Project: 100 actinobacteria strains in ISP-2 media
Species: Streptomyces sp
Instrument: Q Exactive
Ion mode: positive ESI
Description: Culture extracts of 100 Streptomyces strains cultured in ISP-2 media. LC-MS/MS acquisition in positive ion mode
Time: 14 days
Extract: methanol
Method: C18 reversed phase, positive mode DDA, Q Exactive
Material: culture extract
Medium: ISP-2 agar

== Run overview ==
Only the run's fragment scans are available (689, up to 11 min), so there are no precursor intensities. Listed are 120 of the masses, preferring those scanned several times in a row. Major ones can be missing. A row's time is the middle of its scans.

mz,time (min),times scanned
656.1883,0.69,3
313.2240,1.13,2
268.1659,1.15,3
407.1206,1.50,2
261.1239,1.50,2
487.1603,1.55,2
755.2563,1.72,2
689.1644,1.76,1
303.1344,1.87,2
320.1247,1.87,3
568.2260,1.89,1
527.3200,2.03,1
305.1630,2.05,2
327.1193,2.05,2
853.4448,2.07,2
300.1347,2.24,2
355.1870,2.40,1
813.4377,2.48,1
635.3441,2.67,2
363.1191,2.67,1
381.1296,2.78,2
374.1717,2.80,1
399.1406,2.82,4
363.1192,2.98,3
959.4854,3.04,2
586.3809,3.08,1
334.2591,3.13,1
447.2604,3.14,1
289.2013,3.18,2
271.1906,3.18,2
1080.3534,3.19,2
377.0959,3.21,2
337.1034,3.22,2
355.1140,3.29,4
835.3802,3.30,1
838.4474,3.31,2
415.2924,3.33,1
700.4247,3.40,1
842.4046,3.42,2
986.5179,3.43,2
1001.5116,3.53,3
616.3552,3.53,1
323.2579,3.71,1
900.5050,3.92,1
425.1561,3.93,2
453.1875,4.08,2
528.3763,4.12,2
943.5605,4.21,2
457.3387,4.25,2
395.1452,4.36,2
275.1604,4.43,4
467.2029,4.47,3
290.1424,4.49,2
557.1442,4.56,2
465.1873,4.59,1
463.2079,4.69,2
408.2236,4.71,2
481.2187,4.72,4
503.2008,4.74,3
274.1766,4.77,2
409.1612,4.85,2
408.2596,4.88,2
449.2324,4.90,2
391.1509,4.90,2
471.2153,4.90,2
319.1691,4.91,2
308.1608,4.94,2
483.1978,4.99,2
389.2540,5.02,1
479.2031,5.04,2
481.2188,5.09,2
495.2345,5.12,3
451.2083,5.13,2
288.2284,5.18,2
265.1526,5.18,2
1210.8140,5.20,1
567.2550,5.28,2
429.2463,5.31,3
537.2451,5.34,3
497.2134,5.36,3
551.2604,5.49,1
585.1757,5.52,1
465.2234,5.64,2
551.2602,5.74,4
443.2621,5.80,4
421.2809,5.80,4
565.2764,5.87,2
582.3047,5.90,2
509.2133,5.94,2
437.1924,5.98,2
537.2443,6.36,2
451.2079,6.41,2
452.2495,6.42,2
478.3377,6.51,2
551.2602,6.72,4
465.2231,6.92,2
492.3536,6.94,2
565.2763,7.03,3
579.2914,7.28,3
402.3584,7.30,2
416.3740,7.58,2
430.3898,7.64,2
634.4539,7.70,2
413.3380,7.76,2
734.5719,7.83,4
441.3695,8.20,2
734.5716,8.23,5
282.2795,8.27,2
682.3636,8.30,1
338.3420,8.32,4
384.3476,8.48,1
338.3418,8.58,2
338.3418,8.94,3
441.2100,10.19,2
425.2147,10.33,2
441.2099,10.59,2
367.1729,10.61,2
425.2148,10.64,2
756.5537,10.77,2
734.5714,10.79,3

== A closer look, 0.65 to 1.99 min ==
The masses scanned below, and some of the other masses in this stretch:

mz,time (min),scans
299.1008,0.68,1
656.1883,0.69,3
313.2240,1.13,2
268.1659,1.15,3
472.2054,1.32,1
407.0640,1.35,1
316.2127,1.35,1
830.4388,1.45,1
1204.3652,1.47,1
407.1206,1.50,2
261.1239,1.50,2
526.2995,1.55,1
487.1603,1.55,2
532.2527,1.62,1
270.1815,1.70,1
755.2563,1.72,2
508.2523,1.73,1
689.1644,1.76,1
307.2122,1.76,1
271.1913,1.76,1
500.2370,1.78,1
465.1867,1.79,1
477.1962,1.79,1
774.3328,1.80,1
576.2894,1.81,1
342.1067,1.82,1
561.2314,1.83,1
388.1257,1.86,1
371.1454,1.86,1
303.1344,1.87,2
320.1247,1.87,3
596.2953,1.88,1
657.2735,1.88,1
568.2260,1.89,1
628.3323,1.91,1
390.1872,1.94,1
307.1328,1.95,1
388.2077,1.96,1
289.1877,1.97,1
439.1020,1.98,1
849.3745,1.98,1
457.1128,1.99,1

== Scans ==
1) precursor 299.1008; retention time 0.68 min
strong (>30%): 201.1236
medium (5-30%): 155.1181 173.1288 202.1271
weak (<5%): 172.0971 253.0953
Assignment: Ion C9H20N2O7P+, likely [M+H]+ of C9H19N2O7P; structure open. (p = 0.96). Class: Carboxylic acids and derivatives.
Peak formulas, by exact mass: m/z 155.1181 C8H15N2O+ (CH5O6P lost) | m/z 172.0971 C8H14NO3+ (CH6NO4P lost) | m/z 173.1288 C8H17N2O2+ (CH3O5P lost) | m/z 201.1236 C9H17N2O3+ (H3PO4 lost) | m/z 253.0953 C8H18N2O5P+ (CH2O2 lost)

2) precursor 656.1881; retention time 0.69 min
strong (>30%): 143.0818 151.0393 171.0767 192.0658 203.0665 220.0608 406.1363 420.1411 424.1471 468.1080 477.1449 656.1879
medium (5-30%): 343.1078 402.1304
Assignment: By mass alone: 143.0818 C6H11N2O2+. No formula scored well. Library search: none.

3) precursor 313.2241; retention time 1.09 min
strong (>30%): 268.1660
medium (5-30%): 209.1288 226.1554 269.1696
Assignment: Losses from the precursor: C2H7N to 268.1660. Formula candidates: C15H29N4O3+, score 0.43. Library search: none.

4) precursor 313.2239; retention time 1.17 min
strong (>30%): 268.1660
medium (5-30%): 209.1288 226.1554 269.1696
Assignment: Losses from the precursor: C2H7N to 268.1660. Formula candidates: C15H29N4O3+, score 0.60. Top candidate: [M+H]+ of C15H28N4O3. Under C15H29N4O3+: assigned ions: 268.1660 C13H22N3O3+, 226.1554 C11H20N3O2+, 209.1288 C11H17N2O2+. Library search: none.

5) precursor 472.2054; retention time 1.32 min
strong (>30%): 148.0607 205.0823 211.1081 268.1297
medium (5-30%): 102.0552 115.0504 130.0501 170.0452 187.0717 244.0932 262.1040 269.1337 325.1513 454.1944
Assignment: Ion C19H30N5O9+, likely [M+H]+ of C19H29N5O9; structure open. (p = 0.99). Class: Polypeptides.
Peak formulas, by exact mass: m/z 102.0552 C4H8NO2+ | m/z 115.0504 C4H7N2O2+ | m/z 130.0501 C5H8NO3+ | m/z 148.0607 C5H10NO4+ | m/z 187.0717 C7H11N2O4+ | m/z 205.0823 C7H13N2O5+ | m/z 211.1081 C10H15N2O3+ | m/z 244.0932 C9H14N3O5+ | m/z 262.1040 C9H16N3O6+ | m/z 268.1297 C12H18N3O4+ | m/z 325.1513 C14H21N4O5+ (C5H9NO4 lost) | m/z 454.1944 C19H28N5O8+ (H2O lost)

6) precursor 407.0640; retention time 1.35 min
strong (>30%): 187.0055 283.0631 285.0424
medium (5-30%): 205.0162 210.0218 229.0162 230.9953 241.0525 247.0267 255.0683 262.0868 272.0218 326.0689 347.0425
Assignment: Probably not a sample metabolite as such: iron adduct ion, FeC14H23O10+. (p = 0.87)

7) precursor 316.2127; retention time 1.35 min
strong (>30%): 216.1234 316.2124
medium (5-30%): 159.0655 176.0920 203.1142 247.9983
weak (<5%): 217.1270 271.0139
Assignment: Tentatively COC(=O)CCC(=O)OCCN1C(C)(C)CC(O)CC1(C)C (C16H29NO5, [M+H]+). (p = 0.61).
Ranked candidates for C16H29NO5 [M+H]+: COC(=O)CCC(=O)OCCN1C(C)(C)CC(O)CC1(C)C (0.61) | C=C(CC(=O)OC)OOCCN1C(C)(C)CC(O)CC1(C)C (0.06) | COC(=O)CCC(=O)OCCN1C(C)(C)CCC(O)C1(C)C (0.03) | other (0.30)
Peak formulas, by exact mass: m/z 159.0655 C7H11O4+ (C9H19NO lost) | m/z 176.0920 C7H14NO4+ (C9H16O lost) | m/z 216.1234 C10H18NO4+ (C6H12O lost) | m/z 316.2124 C16H30NO5+ (precursor)

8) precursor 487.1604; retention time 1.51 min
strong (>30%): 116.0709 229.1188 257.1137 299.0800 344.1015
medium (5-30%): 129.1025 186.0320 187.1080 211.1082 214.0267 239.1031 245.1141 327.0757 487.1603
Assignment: By mass alone: 129.1025 C6H13N2O+, 116.0709 C5H10NO2+. Formula candidates: C26H23N4O6+, score 0.40; C17H31N2O12S+, score 0.12. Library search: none.

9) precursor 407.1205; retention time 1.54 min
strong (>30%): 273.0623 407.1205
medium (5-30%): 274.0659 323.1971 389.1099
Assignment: Ion C17H19N4O8+, likely [M+H]+ of C17H18N4O8; structure open. (p = 0.96). Class: Pteridines and derivatives.
Ranked candidates for C17H18N4O8 [M+H]+: O=c1[nH]c(=O)c2nc(-c3ccc(O)cc3)c(=O)n(CC(O)C(O)C(O)CO)c2[nH]1 (0.13) | other (0.87)
Peak formulas, by exact mass: m/z 273.0623 C12H9N4O4+ (C5H10O4 lost) | m/z 389.1099 C17H17N4O7+ (H2O lost) | m/z 407.1205 C17H19N4O8+ (precursor)

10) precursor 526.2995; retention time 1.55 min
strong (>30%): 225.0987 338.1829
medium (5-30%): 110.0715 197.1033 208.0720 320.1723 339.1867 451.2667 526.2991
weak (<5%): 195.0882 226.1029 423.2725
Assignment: Ion formula probably C23H40N7O7+. (p = 0.63). Class: Polypeptides.
Ranked candidates for C23H39N7O7 [M+H]+: CC(C)CC(NC(=O)C(CC(C)C)NC(=O)C(Cc1cnc[nH]1)NC(=O)C(N)CO)C(=O)NCC(=O)O (in silico) (0.11) | other (0.89)
Peak formulas, by exact mass: m/z 110.0715 C5H8N3+ | m/z 195.0882 C8H11N4O2+ | m/z 197.1033 C8H13N4O2+ | m/z 208.0720 C9H10N3O3+ | m/z 225.0987 C9H13N4O3+ | m/z 320.1723 C15H22N5O3+ | m/z 338.1829 C15H24N5O4+ (C8H16N2O3 lost) | m/z 423.2725 C20H35N6O4+ (C3H5NO3 lost) | m/z 451.2667 C21H35N6O5+ (C2H5NO2 lost) | m/z 526.2991 C23H40N7O7+ (precursor)

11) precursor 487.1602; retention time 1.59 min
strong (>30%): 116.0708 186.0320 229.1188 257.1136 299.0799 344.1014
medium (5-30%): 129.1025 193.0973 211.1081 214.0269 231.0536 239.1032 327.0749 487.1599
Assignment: By mass alone: 129.1025 C6H13N2O+, 116.0708 C5H10NO2+. Formula candidates: C26H23N4O6+, score 0.34; C17H31N2O12S+, score 0.12. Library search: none.

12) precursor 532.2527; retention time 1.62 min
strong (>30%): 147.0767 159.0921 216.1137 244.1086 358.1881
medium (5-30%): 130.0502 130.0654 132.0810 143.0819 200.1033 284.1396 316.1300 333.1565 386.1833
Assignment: Ion formula probably C24H34N7O7+. (p = 0.58).
Ranked candidates for C24H33N7O7 [M+H]+: CC(N)C(=O)NC(C)C(=O)NCC(=O)NC(Cc1c[nH]c2ccccc12)C(=O)NC(CCC(=O)O)C(N)=O (in silico) (0.08) | CC(N)C(=O)NC(CCC(N)=O)C(=O)NC(Cc1c[nH]c2ccccc12)C(=O)NC(CCC(N)=O)C(=O)O (in silico) (0.03) | other (0.89)
Peak formulas, by exact mass: m/z 130.0502 C5H8NO3+ | m/z 130.0654 C9H8N+ | m/z 132.0810 C9H10N+ | m/z 143.0819 C6H11N2O2+ | m/z 147.0767 C5H11N2O3+ | m/z 159.0921 C10H11N2+ | m/z 200.1033 C8H14N3O3+ | m/z 216.1137 C12H14N3O+ | m/z 244.1086 C13H14N3O2+ | m/z 284.1396 C16H18N3O2+ | m/z 316.1300 C16H18N3O4+ | m/z 333.1565 C16H21N4O4+ (C8H13N3O3 lost) | m/z 358.1881 C18H24N5O3+ (C6H10N2O4 lost) | m/z 386.1833 C19H24N5O4+ (C5H10N2O3 lost)

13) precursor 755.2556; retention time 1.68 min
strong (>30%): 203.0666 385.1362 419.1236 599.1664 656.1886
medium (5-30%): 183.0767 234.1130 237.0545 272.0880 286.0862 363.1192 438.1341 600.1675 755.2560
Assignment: Formula candidates: C39H39N4O12+, score 0.17; C42H40N2NaO10+, score 0.11. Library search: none.

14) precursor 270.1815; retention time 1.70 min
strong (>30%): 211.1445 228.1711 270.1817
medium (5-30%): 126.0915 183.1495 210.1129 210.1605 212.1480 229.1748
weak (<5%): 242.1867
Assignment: Ion C13H24N3O3+, likely [M+H]+ of C13H23N3O3; structure open. (p = 0.86). Class: Carboxylic acids and derivatives.
Ranked candidates for C13H23N3O3 [M+H]+: CC(=O)NCCCCC1NC(=O)C(C(C)C)NC1=O (in silico) (0.16) | other (0.84)
Peak formulas, by exact mass: m/z 126.0915 C7H12NO+ (C6H12N2O2 lost) | m/z 183.1495 C10H19N2O+ (C3H5NO2 lost) | m/z 210.1129 C11H16NO3+ (C2H8N2 lost) | m/z 210.1605 C11H20N3O+ (C2H4O2 lost) | m/z 211.1445 C11H19N2O2+ (C2H5NO lost) | m/z 228.1711 C11H22N3O2+ (C2H2O lost) | m/z 242.1867 C12H24N3O2+ (CO lost) | m/z 270.1817 C13H24N3O3+ (precursor)

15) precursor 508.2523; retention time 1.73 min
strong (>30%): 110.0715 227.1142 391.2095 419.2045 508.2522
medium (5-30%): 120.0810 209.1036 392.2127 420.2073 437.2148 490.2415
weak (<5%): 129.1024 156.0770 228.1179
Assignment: Ion C22H34N7O7+, likely [M+H]+ of C22H33N7O7; structure open. (p = 0.86). Class: Polypeptides.
Ranked candidates for C22H33N7O7 [M+H]+: CC(C)CC(NC(=O)CNC(=O)C1CCC(=O)N1)C(=O)NC(Cc1cnc[nH]1)C(=O)NC(C)C(=O)O (in silico) (0.12) | CCC(C)C(NC(=O)CNC(=O)C1CCC(=O)N1)C(=O)NC(Cc1cnc[nH]1)C(=O)NC(C)C(=O)O (in silico) (0.07) | other (0.81)
Peak formulas, by exact mass: m/z 110.0715 C5H8N3+ | m/z 120.0810 C8H10N+ | m/z 129.1024 C6H13N2O+ | m/z 156.0770 C6H10N3O2+ | m/z 209.1036 C9H13N4O2+ | m/z 227.1142 C9H15N4O3+ | m/z 391.2095 C18H27N6O4+ (C4H7NO3 lost) | m/z 419.2045 C19H27N6O5+ (C3H7NO2 lost) | m/z 437.2148 C19H29N6O6+ (C3H5NO lost) | m/z 490.2415 C22H32N7O6+ (H2O lost) | m/z 508.2522 C22H34N7O7+ (precursor)

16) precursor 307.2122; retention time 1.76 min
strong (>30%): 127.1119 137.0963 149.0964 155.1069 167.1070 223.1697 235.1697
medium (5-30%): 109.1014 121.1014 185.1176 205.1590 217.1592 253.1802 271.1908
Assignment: Losses from the precursor: 2 H2O to 271.1908, 3 H2O to 253.1802. Formula candidates: C15H31O6+, score 0.78. Top candidate: [M+H]+ of C15H30O6. Under C15H31O6+: assigned ions: 271.1908 C15H27O4+, 253.1802 C15H25O3+, 235.1697 C15H23O2+, 223.1697 C14H23O2+, 217.1592 C15H21O+, 205.1590 C14H21O+, 167.1070 C10H15O2+, 155.1069 C9H15O2+, 149.0964 C10H13O+, 137.0963 C9H13O+, 127.1119 C8H15O+, 121.1014 C9H13+, 109.1014 C8H13+. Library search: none.

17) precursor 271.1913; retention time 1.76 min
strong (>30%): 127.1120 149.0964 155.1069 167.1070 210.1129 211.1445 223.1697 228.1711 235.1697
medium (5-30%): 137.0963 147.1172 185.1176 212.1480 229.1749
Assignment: Ion C15H27O4+, likely [M+H]+ of C15H26O4; structure open. (p = 0.78).
Peak formulas, by exact mass: m/z 127.1120 C8H15O+ (C7H12O3 lost) | m/z 137.0963 C9H13O+ (C6H14O3 lost) | m/z 147.1172 C11H15+ | m/z 149.0964 C10H13O+ | m/z 155.1069 C9H15O2+ (C6H12O2 lost) | m/z 167.1070 C10H15O2+ (C5H12O2 lost) | m/z 185.1176 C10H17O3+ (C5H10O lost) | m/z 223.1697 C14H23O2+ (CH4O2 lost) | m/z 235.1697 C15H23O2+ (2 H2O lost)

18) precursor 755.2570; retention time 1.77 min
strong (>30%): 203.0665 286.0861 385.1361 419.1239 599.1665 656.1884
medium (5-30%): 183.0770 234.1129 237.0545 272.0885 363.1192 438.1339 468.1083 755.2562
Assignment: Formula candidates: C42H40N2NaO10+, score 0.28; C39H39N4O12+, score 0.11. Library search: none.

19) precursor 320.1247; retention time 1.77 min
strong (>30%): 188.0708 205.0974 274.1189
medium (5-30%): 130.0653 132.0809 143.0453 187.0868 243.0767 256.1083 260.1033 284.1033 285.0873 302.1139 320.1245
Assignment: Tentatively aspartyltryptophan, NC(CC(=O)O)C(=O)NC(Cc1c[nH]c2ccccc12)C(=O)O or a related isomer (C15H17N3O5, [M+H]+). (p = 0.56). Class: Carboxylic acids and derivatives.
Peak formulas, by exact mass: m/z 130.0653 C9H8N+ (C6H10N2O5 lost) | m/z 132.0809 C9H10N+ (C6H8N2O5 lost) | m/z 143.0453 C5H7N2O3+ (C10H11NO2 lost) | m/z 187.0868 C11H11N2O+ (C4H7NO4 lost) | m/z 188.0708 C11H10NO2+ (C4H8N2O3 lost) | m/z 205.0974 C11H13N2O2+ (C4H5NO3 lost) | m/z 243.0767 C13H11N2O3+ (C2H7NO2 lost) | m/z 256.1083 C14H14N3O2+ (CH2O2 + H2O lost) | m/z 260.1033 C13H14N3O3+ (C2H4O2 lost) | m/z 274.1189 C14H16N3O3+ (CH2O2 lost) | m/z 284.1033 C15H14N3O3+ (2 H2O lost) | m/z 285.0873 C15H13N2O4+ (H2O + NH3 lost) | m/z 302.1139 C15H16N3O4+ (H2O lost) | m/z 320.1245 C15H18N3O5+ (precursor)

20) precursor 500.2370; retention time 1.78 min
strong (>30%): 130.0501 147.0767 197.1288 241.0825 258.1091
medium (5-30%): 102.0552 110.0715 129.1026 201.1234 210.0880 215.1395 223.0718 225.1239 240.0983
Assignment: By mass alone: 130.0501 C5H8NO3+, 129.1026 C6H13N2O+, 102.0552 C4H8NO2+. No formula scored well. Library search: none.

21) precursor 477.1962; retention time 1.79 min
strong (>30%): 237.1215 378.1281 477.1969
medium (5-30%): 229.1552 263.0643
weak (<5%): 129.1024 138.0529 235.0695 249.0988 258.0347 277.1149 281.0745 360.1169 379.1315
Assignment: Ion C20H30N4NaO8+, likely [M+Na]+ of C20H30N4O8; structure open. (p = 0.97). Class: Polypeptides.
Ranked candidates for C20H30N4O8 [M+Na]+: CC(C)C(NC(=O)C1CCCN1C(=O)C(CCC(=O)O)NC(=O)C1CCC(=O)N1)C(=O)O (in silico) (0.17) | other (0.83)
Peak formulas, by exact mass: m/z 129.1024 C6H13N2O+ | m/z 138.0529 C5H9NNaO2+ | m/z 235.0695 C9H12N2NaO4+ | m/z 237.1215 C10H18N2NaO3+ | m/z 263.0643 C10H12N2NaO5+ | m/z 281.0745 C10H14N2NaO6+ (C10H16N2O2 lost) | m/z 360.1169 C15H19N3NaO6+ (C5H11NO2 lost) | m/z 477.1969 C20H30N4NaO8+ (precursor)

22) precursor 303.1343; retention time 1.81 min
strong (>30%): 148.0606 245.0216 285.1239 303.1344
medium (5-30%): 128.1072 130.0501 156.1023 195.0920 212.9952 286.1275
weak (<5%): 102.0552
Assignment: The ion is C16H19N2O4+. (p = 0.99).
Ranked candidates for C16H18N2O4 [M+H]+: Aspergillspin B, OCC(O)C(O)CC(O)c1nccc2c1[nH]c1ccccc12 (0.39) | other (0.61)
Peak formulas, by exact mass: m/z 102.0552 C4H8NO2+ | m/z 128.1072 C7H14NO+ (C9H5NO3 lost) | m/z 130.0501 C5H8NO3+ (C11H11NO lost) | m/z 148.0606 C5H10NO4+ (C11H9N lost) | m/z 156.1023 C8H14NO2+ (C8H5NO2 lost) | m/z 195.0920 C13H11N2+ (C3H8O4 lost) | m/z 285.1239 C16H17N2O3+ (H2O lost) | m/z 303.1344 C16H19N2O4+ (precursor)

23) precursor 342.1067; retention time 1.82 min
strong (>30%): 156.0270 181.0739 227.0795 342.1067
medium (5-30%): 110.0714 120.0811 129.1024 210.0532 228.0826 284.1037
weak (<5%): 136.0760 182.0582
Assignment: Comes out with scan 19, and together they fit one molecule, C15H17N3O5, as [M+H]+ there and [M+Na]+ here. The ion is then C15H17N3NaO5+.
Ranked candidates for C15H17N3O5 [M+Na]+: aspartyltryptophan, NC(CC(=O)O)C(=O)NC(Cc1c[nH]c2ccccc12)C(=O)O (0.19) | O=C(CCC(=O)NC(Cc1c[nH]c2ccccc12)C(=O)O)NO (0.08) | other (0.73)
Peak formulas, by exact mass: m/z 110.0714 C5H8N3+ | m/z 120.0811 C8H10N+ | m/z 129.1024 C6H13N2O+ | m/z 136.0760 C8H10NO+ | m/z 156.0270 C4H7NNaO4+ (C11H10N2O lost) | m/z 181.0739 C10H10N2Na+ (C5H7NO5 lost) | m/z 182.0582 C10H9NNaO+ (C5H8N2O4 lost) | m/z 210.0532 C11H9NNaO2+ (C4H8N2O3 lost) | m/z 227.0795 C11H12N2NaO2+ (C4H5NO3 lost) | m/z 284.1037 C15H14N3O3+ | m/z 342.1067 C15H17N3NaO5+ (precursor)

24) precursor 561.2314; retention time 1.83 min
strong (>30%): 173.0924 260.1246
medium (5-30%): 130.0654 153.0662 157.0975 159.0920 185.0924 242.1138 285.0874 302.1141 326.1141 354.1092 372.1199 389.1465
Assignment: By mass alone: 159.0920 C10H11N2+, 130.0654 C9H8N+. Often a marker: 159.0920 (tryptophan immonium); isomers are possible. Formula candidates: C23H38N4O10P+, score 0.16. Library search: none.

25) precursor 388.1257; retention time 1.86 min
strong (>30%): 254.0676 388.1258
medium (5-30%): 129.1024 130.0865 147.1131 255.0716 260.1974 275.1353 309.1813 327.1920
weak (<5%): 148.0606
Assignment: By mass alone: 147.1131 C6H15N2O2+, 130.0865 C6H12NO2+, 129.1024 C6H13N2O+. No formula scored well. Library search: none.

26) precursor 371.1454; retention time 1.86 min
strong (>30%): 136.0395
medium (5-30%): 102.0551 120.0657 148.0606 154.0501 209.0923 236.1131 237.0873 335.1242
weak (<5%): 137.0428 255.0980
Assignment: Formula candidates: C16H23N2O8+, score 0.51. Top candidate: [M+H]+ of C16H22N2O8. Under C16H23N2O8+: fragment formulas: 335.1242 C16H19N2O6+, 255.0980 C11H15N2O5+, 237.0873 C11H13N2O4+, 236.1131 C9H18NO6+, 209.0923 C10H13N2O3+, 154.0501 C7H8NO3+, 148.0606 C5H10NO4+, 136.0395 C7H6NO2+, 120.0657 C4H10NO3+, 102.0551 C4H8NO2+. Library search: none.

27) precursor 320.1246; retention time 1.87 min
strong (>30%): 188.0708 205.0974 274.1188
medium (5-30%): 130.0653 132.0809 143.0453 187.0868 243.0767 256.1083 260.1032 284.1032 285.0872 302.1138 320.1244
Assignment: The ion is C15H18N3O5+. (p = 1.00). Class: Carboxylic acids and derivatives.
Peak formulas, by exact mass: m/z 130.0653 C9H8N+ (C6H10N2O5 lost) | m/z 132.0809 C9H10N+ (C6H8N2O5 lost) | m/z 143.0453 C5H7N2O3+ (C10H11NO2 lost) | m/z 187.0868 C11H11N2O+ (C4H7NO4 lost) | m/z 188.0708 C11H10NO2+ (C4H8N2O3 lost) | m/z 205.0974 C11H13N2O2+ (C4H5NO3 lost) | m/z 243.0767 C13H11N2O3+ (C2H7NO2 lost) | m/z 256.1083 C14H14N3O2+ (CH2O2 + H2O lost) | m/z 260.1032 C13H14N3O3+ (C2H4O2 lost) | m/z 274.1188 C14H16N3O3+ (CH2O2 lost) | m/z 284.1032 C15H14N3O3+ (2 H2O lost) | m/z 285.0872 C15H13N2O4+ (H2O + NH3 lost) | m/z 302.1138 C15H16N3O4+ (H2O lost) | m/z 320.1244 C15H18N3O5+ (precursor)

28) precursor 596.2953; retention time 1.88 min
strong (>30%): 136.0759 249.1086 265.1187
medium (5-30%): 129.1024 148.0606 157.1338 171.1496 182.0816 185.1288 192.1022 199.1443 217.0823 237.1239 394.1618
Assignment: By mass alone: 171.1496 C9H19N2O+, 157.1338 C8H17N2O+, 136.0759 C8H10NO+, 129.1024 C6H13N2O+. Often a marker: 136.0759 (tyrosine immonium); isomers are possible. Formula candidates: C32H42N3O8+, score 0.11. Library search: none.

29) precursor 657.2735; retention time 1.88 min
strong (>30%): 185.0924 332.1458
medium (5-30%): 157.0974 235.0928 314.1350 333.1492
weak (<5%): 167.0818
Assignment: The ion is C27H41N6O13+. (p = 0.96). Class: Peptidomimetics.
Peak formulas, by exact mass: m/z 157.0974 C7H13N2O2+ | m/z 167.0818 C8H11N2O2+ | m/z 185.0924 C8H13N2O3+ | m/z 314.1350 C13H20N3O6+ | m/z 332.1458 C13H22N3O7+

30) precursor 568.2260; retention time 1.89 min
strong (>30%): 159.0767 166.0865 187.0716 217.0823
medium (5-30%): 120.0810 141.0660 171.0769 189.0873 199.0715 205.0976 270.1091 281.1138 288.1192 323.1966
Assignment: Ion formula probably C24H34N5O11+. (p = 0.63).
Ranked candidates for C24H33N5O11 [M+H]+: CC(NC(=O)C(Cc1ccc(O)cc1)NC(=O)C(CCC(=O)O)NC(=O)C(C)NC(=O)C(N)CC(=O)O)C(=O)O (0.08) | CC(N)C(=O)NC(CO)C(=O)NC(CCC(=O)O)C(=O)NC(CC(=O)O)C(=O)NC(Cc1ccccc1)C(=O)O (in silico) (0.05) | other (0.87)
Peak formulas, by exact mass: m/z 120.0810 C8H10N+ | m/z 141.0660 C6H9N2O2+ | m/z 159.0767 C6H11N2O3+ | m/z 166.0865 C9H12NO2+ | m/z 171.0769 C7H11N2O3+ | m/z 187.0716 C7H11N2O4+ | m/z 189.0873 C7H13N2O4+ | m/z 199.0715 C8H11N2O4+ | m/z 205.0976 C11H13N2O2+ | m/z 217.0823 C8H13N2O5+ | m/z 270.1091 C11H16N3O5+ | m/z 281.1138 C13H17N2O5+ | m/z 288.1192 C11H18N3O6+ | m/z 323.1966 C17H27N2O4+

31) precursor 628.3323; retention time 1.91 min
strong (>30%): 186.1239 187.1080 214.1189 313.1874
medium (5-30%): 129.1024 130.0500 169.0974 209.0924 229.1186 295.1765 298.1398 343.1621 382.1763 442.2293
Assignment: By mass alone: 130.0500 C5H8NO3+, 129.1024 C6H13N2O+. No formula scored well. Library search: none.

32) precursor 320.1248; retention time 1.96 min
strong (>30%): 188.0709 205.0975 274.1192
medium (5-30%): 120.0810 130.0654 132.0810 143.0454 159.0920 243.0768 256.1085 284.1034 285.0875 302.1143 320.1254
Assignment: Tentatively aspartyltryptophan, NC(CC(=O)O)C(=O)NC(Cc1c[nH]c2ccccc12)C(=O)O or a related isomer (C15H17N3O5, [M+H]+). (p = 0.55). Class: Carboxylic acids and derivatives.
Peak formulas, by exact mass: m/z 120.0810 C8H10N+ | m/z 130.0654 C9H8N+ (C6H10N2O5 lost) | m/z 132.0810 C9H10N+ (C6H8N2O5 lost) | m/z 143.0454 C5H7N2O3+ (C10H11NO2 lost) | m/z 159.0920 C10H11N2+ (C5H7NO5 lost) | m/z 188.0709 C11H10NO2+ (C4H8N2O3 lost) | m/z 205.0975 C11H13N2O2+ (C4H5NO3 lost) | m/z 243.0768 C13H11N2O3+ (C2H7NO2 lost) | m/z 256.1085 C14H14N3O2+ (CH2O2 + H2O lost) | m/z 274.1192 C14H16N3O3+ (CH2O2 lost) | m/z 284.1034 C15H14N3O3+ (2 H2O lost) | m/z 285.0875 C15H13N2O4+ (H2O + NH3 lost) | m/z 302.1143 C15H16N3O4+ (H2O lost) | m/z 320.1254 C15H18N3O5+ (precursor)

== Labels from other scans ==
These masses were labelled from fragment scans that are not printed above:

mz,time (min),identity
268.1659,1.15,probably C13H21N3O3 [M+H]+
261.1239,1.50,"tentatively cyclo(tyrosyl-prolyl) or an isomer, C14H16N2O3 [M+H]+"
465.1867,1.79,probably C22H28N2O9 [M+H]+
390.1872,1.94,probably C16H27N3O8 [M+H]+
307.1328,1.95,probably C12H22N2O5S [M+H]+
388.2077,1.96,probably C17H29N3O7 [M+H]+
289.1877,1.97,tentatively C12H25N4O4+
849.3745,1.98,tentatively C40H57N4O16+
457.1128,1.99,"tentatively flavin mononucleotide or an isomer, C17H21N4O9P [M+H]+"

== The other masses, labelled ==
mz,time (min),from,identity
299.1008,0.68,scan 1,probably C9H19N2O7P [M+H]+
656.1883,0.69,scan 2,unassigned
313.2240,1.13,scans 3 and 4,unassigned
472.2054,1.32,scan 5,probably C19H29N5O9 [M+H]+
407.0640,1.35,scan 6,probably an iron adduct ion
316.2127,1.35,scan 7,"tentatively COC(=O)CCC(=O)OCCN1C(C)(C)CC(O)CC1(C)C, C16H29NO5 [M+H]+, usually a lab contaminant"
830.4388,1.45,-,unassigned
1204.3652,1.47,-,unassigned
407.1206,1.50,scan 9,probably C17H18N4O8 [M+H]+
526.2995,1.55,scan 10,tentatively C23H40N7O7+
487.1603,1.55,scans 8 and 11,unassigned
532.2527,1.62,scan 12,tentatively C24H34N7O7+
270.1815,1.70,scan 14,probably C13H23N3O3 [M+H]+
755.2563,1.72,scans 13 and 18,unassigned
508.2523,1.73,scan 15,probably C22H33N7O7 [M+H]+
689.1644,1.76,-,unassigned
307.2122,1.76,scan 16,unassigned
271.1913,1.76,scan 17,probably C15H26O4 [M+H]+
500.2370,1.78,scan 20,unassigned
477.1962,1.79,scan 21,probably C20H30N4O8 [M+Na]+
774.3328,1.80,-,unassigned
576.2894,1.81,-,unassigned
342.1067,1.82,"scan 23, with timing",probably [M+Na]+ of the molecule that gives 320.1247 (tentatively aspartyltryptophan or an isomer)
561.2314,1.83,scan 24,unassigned
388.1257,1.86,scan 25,unassigned
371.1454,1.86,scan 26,unassigned
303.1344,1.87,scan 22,C16H19N2O4+
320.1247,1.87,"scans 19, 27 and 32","tentatively aspartyltryptophan or an isomer, C15H17N3O5 [M+H]+"
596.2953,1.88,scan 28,unassigned
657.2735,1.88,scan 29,C27H41N6O13+
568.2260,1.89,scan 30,tentatively C24H34N5O11+
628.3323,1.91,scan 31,unassigned
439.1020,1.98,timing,probably [M+H-H2O]+ of the molecule that gives 457.1128 (tentatively flavin mononucleotide or an isomer)

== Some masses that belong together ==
- At 1.87 min, 2 masses probably come from one molecule, tentatively aspartyltryptophan or an isomer (C15H17N3O5): 320.1247 [M+H]+ and 342.1067 [M+Na]+.
- At 1.99 min, 2 masses probably come from one molecule, tentatively flavin mononucleotide or an isomer (C17H21N4O9P): 457.1128 [M+H]+ and 439.1020 [M+H-H2O]+.